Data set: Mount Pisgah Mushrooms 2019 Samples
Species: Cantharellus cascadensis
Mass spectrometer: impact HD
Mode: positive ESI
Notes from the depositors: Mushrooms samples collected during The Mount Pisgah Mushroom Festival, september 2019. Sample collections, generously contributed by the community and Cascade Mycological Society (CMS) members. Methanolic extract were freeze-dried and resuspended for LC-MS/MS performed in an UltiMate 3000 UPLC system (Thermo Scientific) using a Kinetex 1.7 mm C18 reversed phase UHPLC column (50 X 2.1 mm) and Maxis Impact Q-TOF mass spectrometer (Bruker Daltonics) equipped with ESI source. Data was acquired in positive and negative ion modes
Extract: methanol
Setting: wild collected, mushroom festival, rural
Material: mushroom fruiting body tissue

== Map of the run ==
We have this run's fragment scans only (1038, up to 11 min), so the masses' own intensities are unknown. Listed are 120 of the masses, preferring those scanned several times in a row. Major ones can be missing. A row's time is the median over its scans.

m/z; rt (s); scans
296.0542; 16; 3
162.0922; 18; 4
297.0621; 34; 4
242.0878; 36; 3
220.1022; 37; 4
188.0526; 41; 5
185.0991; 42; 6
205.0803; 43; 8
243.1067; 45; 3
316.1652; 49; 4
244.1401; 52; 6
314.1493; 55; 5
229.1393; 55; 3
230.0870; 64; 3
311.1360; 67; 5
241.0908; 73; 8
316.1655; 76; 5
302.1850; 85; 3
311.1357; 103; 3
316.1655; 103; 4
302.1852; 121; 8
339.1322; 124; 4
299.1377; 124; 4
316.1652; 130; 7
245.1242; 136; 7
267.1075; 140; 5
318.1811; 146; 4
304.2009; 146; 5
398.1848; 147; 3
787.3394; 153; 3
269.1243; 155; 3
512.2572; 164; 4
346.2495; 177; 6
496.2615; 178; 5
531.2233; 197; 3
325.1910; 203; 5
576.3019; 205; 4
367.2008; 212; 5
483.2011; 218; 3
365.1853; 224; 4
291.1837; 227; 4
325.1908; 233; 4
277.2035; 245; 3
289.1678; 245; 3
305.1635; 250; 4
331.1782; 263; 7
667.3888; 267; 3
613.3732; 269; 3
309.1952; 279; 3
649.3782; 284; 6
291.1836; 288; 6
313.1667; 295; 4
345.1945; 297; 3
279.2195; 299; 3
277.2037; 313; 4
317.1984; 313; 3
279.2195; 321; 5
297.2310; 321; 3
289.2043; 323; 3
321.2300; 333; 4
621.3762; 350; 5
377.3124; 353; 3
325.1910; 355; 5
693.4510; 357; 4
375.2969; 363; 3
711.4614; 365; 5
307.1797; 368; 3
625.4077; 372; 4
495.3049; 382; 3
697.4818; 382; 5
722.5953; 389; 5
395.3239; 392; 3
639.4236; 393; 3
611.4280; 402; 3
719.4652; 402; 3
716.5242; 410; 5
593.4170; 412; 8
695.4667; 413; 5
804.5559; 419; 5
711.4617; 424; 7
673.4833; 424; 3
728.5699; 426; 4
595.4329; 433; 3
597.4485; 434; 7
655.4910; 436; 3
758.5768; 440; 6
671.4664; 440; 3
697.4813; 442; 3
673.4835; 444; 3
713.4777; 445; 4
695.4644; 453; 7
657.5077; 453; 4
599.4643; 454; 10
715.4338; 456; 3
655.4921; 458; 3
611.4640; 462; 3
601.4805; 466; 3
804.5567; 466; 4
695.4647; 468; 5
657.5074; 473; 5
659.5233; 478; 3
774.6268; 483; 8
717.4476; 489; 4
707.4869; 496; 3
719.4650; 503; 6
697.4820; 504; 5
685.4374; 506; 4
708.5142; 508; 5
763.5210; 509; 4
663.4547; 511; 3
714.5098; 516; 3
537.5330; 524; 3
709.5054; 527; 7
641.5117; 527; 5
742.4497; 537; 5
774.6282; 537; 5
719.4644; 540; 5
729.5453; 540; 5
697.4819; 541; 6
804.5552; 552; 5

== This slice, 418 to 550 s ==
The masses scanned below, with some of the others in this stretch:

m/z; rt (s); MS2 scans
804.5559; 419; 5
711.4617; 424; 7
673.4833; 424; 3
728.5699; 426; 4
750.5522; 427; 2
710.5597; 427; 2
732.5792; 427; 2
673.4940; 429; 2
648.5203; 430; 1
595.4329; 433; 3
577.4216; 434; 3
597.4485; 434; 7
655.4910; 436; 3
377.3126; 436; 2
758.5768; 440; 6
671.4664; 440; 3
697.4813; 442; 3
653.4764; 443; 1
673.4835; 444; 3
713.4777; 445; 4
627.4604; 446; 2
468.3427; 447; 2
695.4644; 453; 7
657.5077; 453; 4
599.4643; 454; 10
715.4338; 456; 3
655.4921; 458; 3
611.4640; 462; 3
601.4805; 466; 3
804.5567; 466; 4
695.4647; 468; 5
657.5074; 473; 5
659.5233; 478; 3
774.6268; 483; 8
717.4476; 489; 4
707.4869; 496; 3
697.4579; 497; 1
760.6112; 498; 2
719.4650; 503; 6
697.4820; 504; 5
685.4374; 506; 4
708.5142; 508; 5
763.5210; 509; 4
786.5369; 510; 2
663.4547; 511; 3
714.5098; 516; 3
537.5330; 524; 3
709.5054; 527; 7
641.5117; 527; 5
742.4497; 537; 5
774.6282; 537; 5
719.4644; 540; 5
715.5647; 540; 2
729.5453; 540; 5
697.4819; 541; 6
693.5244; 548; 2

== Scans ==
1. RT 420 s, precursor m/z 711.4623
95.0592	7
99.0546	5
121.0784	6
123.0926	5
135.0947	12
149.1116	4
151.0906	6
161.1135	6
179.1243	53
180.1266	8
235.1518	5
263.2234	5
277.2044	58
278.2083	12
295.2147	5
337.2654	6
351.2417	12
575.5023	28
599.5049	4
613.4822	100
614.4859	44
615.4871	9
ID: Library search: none. Formula: undetermined. Losses from the precursor: H3PO4 to 613.4822. Low-mass fragments fit 99.0546 C4H7N2O+.

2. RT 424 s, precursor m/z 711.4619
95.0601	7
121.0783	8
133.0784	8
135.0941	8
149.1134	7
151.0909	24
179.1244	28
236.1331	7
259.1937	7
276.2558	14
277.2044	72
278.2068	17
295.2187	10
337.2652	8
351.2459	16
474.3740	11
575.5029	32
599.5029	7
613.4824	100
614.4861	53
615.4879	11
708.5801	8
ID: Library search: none. Formula: undetermined. Losses from the precursor: H3PO4 to 613.4824. Low-mass fragments fit 95.0601 C5H7N2+.

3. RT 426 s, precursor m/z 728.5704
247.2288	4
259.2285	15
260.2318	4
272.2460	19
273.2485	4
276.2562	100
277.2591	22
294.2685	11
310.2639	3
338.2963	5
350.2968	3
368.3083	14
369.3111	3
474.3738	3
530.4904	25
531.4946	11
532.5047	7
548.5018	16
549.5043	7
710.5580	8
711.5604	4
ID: Best ion formula, uncertain: C41H78NO9+. This scan alone may not settle the call. Much of the strong signal is not assigned to this ion.

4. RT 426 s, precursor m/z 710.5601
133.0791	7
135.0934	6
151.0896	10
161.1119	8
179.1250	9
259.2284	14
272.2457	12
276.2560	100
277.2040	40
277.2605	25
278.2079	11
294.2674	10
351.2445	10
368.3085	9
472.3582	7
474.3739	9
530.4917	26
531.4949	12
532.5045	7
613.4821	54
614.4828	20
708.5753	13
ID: Best ion formula, uncertain: C41H76NO8+. This scan alone may not settle the call.

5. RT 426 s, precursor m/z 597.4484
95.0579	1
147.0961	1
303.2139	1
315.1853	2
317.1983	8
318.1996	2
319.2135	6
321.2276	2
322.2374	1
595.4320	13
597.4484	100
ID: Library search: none. Tentative formulas, best first: C33H61N2O7+, score 0.42.

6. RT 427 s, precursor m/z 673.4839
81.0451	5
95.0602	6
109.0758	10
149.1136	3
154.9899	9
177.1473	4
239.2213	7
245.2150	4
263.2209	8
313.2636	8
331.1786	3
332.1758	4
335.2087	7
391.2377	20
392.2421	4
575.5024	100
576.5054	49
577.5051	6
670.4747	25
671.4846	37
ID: Likely formula C37H69O8P ([M+H]+, ion C37H70O8P+).

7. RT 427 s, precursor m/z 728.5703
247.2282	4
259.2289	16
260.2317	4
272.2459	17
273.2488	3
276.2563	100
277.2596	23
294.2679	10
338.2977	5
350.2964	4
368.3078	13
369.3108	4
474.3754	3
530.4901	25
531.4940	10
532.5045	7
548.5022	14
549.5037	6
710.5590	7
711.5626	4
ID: Best ion formula, uncertain: C41H78NO9+. This scan alone may not settle the call. Much of the strong signal is not assigned to this ion.

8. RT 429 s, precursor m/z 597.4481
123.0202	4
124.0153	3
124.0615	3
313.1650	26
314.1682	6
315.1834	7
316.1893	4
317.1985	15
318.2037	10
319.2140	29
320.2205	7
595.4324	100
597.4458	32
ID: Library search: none. Tentative formulas, best first: C33H61N2O7+, score 0.32.

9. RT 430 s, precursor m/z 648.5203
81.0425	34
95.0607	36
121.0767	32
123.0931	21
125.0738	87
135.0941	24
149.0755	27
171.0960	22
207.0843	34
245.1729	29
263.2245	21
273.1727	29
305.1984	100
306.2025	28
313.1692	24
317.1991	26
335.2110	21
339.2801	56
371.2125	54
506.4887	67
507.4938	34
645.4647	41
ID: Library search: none. Formula: undetermined. Low-mass fragments fit 95.0607 C5H7N2+.

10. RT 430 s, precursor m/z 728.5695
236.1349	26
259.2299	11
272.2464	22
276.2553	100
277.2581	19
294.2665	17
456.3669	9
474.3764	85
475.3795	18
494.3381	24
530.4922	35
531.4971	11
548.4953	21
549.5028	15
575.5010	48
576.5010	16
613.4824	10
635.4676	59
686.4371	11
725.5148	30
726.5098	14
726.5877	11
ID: Best ion formula, uncertain: C41H78NO9+. This scan alone may not settle the call.

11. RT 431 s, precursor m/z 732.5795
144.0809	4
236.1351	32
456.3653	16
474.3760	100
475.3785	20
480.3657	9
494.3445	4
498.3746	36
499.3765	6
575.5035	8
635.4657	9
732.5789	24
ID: Best ion formula, uncertain: C42H79NNaO7+. Another ion of the same compound would help confirm this.

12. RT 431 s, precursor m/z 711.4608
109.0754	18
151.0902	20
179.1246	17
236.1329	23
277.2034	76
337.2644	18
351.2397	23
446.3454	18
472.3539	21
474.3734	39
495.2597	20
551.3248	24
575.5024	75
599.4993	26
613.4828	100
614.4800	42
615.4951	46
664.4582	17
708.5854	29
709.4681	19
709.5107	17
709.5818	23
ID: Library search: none. Formula: undetermined. Losses from the precursor: H3PO4 to 613.4828. Low-mass fragments fit 109.0754 C6H9N2+.

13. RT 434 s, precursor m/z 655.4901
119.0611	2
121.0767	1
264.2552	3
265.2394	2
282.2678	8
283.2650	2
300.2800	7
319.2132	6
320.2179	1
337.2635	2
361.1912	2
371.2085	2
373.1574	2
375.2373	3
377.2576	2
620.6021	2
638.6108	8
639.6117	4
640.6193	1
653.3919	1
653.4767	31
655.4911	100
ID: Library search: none. Tentative formulas, best first: C36H67N2O8+, score 0.26.

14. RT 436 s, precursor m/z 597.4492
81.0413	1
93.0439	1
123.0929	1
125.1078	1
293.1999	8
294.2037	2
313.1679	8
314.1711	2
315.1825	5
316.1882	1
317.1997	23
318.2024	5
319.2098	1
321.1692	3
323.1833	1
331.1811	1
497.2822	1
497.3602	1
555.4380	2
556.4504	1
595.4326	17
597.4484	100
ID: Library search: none. Tentative formulas, best first: C33H61N2O7+, score 0.35. Low-mass fragments fit 93.0439 C5H5N2+.

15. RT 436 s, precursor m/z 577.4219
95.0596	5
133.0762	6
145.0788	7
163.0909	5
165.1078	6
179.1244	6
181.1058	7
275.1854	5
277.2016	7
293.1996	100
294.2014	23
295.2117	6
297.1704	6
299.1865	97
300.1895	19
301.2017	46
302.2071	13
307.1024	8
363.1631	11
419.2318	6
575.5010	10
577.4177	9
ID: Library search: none. Formula: undetermined. Low-mass fragments fit 133.0762 C8H9N2+, 95.0596 C5H7N2+.

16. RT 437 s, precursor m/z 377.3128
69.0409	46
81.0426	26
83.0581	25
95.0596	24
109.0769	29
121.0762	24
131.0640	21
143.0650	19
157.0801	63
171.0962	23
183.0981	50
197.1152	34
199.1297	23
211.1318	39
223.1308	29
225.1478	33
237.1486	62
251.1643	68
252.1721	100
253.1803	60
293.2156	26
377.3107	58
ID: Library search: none. Formula: undetermined. Low-mass fragments fit 95.0596 C5H7N2+.

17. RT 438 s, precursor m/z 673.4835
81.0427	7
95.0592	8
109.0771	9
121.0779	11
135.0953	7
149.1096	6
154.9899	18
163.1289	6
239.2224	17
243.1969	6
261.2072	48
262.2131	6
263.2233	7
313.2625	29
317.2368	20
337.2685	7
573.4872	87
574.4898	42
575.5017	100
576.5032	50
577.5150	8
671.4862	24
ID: Likely formula C37H69O8P ([M+H]+, ion C37H70O8P+). Confidence 0.81. Likely class: Glycerophospholipids.
Fragment ions: 154.9899: C6H4O3P+ | 261.2072: C14H29O4+ | 573.4872: C37H65O4+ | 575.5017: C37H67O4+ loss of H3PO4

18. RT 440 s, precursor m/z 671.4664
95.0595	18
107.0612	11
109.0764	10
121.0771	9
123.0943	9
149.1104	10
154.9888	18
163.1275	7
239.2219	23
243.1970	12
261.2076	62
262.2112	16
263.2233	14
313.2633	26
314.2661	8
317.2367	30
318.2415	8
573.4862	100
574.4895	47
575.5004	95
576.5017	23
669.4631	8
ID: Likely formula C37H67O8P ([M+H]+, ion C37H68O8P+).

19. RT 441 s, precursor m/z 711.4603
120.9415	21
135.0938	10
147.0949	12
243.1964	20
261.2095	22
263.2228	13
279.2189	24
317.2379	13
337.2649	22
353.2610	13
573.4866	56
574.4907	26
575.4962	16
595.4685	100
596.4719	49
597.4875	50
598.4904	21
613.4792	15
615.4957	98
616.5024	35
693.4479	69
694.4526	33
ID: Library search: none. Formula: undetermined. Losses from the precursor: H2O to 693.4479, H3PO4 to 613.4792.

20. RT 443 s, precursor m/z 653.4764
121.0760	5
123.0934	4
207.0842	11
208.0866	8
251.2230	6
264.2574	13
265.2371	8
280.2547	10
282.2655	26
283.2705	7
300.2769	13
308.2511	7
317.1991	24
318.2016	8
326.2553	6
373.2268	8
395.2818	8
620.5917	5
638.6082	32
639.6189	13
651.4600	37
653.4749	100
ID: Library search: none. Formula: undetermined.

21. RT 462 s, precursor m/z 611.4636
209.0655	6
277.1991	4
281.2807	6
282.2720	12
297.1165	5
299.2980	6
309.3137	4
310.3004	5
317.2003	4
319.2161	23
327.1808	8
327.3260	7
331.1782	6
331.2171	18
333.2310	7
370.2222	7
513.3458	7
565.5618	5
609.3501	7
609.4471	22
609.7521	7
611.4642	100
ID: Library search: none. Tentative formulas, best first: C34H63N2O7+, score 0.11.

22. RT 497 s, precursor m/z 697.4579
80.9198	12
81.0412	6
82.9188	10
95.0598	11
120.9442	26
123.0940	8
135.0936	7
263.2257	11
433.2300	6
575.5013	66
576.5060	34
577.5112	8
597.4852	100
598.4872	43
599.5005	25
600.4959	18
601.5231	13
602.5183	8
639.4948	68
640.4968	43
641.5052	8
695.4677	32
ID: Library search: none. Formula: undetermined. Low-mass fragments fit 95.0598 C5H7N2+.

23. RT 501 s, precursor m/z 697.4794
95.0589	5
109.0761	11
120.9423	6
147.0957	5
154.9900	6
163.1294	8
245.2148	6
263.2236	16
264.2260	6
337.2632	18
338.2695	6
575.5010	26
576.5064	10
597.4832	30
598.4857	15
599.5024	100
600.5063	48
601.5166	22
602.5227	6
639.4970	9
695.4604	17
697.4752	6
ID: Likely formula C39H69O8P ([M+H]+, ion C39H70O8P+).

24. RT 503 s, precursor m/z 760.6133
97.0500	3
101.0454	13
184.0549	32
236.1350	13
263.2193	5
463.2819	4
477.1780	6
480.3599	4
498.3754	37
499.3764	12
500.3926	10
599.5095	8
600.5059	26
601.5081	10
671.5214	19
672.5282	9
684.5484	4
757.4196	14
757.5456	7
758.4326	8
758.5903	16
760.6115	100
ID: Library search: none. Formula: undetermined.

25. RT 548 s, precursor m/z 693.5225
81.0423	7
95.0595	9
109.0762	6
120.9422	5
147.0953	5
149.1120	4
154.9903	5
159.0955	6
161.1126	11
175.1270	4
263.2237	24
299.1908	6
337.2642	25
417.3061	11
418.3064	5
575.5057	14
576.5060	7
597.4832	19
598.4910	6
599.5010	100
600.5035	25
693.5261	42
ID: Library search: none. Formula: undetermined. Low-mass fragments fit 109.0762 C6H9N2+, 95.0595 C5H7N2+.

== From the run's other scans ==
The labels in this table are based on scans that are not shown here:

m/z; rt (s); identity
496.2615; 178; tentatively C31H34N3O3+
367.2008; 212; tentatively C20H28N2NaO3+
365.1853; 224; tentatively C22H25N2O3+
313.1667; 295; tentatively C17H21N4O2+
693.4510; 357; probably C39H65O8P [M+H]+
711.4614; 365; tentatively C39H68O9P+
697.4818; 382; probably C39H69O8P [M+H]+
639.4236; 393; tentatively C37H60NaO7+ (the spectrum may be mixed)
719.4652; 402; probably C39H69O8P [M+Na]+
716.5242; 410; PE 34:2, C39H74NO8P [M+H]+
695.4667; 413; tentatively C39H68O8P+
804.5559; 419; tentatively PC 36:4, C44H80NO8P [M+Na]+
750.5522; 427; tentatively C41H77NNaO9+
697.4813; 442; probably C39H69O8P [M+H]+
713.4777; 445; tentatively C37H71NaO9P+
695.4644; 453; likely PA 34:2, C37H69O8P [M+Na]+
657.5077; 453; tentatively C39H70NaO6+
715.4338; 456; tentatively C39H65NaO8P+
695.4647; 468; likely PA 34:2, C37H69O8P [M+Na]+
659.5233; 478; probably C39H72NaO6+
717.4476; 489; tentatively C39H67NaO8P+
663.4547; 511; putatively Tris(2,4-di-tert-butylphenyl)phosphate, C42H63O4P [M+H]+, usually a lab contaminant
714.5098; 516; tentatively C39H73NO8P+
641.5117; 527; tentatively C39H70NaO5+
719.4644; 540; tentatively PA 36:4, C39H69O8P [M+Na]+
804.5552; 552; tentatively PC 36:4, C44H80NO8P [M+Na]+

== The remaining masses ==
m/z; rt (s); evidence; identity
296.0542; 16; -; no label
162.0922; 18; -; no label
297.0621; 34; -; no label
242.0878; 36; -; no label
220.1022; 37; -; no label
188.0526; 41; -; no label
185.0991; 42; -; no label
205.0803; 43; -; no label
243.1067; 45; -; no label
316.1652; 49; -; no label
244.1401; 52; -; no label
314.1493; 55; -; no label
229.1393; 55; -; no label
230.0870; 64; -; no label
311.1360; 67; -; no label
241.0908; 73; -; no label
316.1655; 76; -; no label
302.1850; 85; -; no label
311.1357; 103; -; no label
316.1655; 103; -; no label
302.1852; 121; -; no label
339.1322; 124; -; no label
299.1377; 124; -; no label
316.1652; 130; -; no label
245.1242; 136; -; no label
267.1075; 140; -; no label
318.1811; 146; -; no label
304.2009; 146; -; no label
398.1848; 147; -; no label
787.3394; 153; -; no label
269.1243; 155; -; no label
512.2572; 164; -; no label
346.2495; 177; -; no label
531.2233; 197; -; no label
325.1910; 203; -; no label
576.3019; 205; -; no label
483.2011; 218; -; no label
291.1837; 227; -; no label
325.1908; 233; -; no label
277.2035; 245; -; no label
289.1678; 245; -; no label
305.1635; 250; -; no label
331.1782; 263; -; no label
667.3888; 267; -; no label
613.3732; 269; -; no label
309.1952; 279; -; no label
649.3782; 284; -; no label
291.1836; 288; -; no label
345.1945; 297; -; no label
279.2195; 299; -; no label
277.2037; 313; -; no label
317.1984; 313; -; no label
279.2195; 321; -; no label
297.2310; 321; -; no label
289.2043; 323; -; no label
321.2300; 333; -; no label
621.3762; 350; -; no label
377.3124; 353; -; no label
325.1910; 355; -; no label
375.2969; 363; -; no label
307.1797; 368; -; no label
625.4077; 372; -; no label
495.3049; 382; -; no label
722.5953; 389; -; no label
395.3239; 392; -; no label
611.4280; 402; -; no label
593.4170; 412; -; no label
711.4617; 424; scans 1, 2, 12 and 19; no label
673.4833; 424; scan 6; probably C37H69O8P [M+H]+
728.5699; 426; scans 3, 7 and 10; tentatively C41H78NO9+ (the spectrum may be mixed)
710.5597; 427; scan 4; tentatively C41H76NO8+
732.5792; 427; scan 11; tentatively C42H79NNaO7+
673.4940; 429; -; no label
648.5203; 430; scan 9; no label
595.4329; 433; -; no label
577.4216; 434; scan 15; no label
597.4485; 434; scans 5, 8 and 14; no label
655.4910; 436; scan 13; no label
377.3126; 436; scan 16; no label
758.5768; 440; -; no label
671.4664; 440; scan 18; probably C37H67O8P [M+H]+
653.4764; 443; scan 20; no label
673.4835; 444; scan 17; probably C37H69O8P [M+H]+
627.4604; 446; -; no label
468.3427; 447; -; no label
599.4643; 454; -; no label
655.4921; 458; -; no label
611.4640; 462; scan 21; no label
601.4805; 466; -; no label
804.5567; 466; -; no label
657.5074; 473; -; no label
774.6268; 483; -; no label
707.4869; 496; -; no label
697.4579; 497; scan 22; no label
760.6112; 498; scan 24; no label
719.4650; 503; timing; probably [M+Na]+ of the molecule that gives 697.4820 (C39H69O8P)
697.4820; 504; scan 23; probably C39H69O8P [M+H]+
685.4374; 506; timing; probably [M+Na]+ of the molecule that gives 663.4547 (putatively Tris(2,4-di-tert-butylphenyl)phosphate), usually a lab contaminant
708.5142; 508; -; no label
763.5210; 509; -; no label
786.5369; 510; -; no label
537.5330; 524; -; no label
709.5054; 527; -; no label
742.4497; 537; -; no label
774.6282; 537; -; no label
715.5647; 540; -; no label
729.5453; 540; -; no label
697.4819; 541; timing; probably [M+H]+ of the molecule that gives 719.4644 (tentatively PA 36:4)
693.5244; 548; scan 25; no label

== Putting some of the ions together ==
- At 504 s, 2 masses probably come from one molecule, C39H69O8P: 697.4820 [M+H]+ and 719.4650 [M+Na]+.
- At 511 s, 2 masses probably come from one molecule, putatively Tris(2,4-di-tert-butylphenyl)phosphate (C42H63O4P), usually a lab contaminant: 663.4547 [M+H]+ and 685.4374 [M+Na]+.
- At 540 s, 2 masses probably come from one molecule, tentatively PA 36:4 (C39H69O8P): 719.4644 [M+Na]+ and 697.4819 [M+H]+.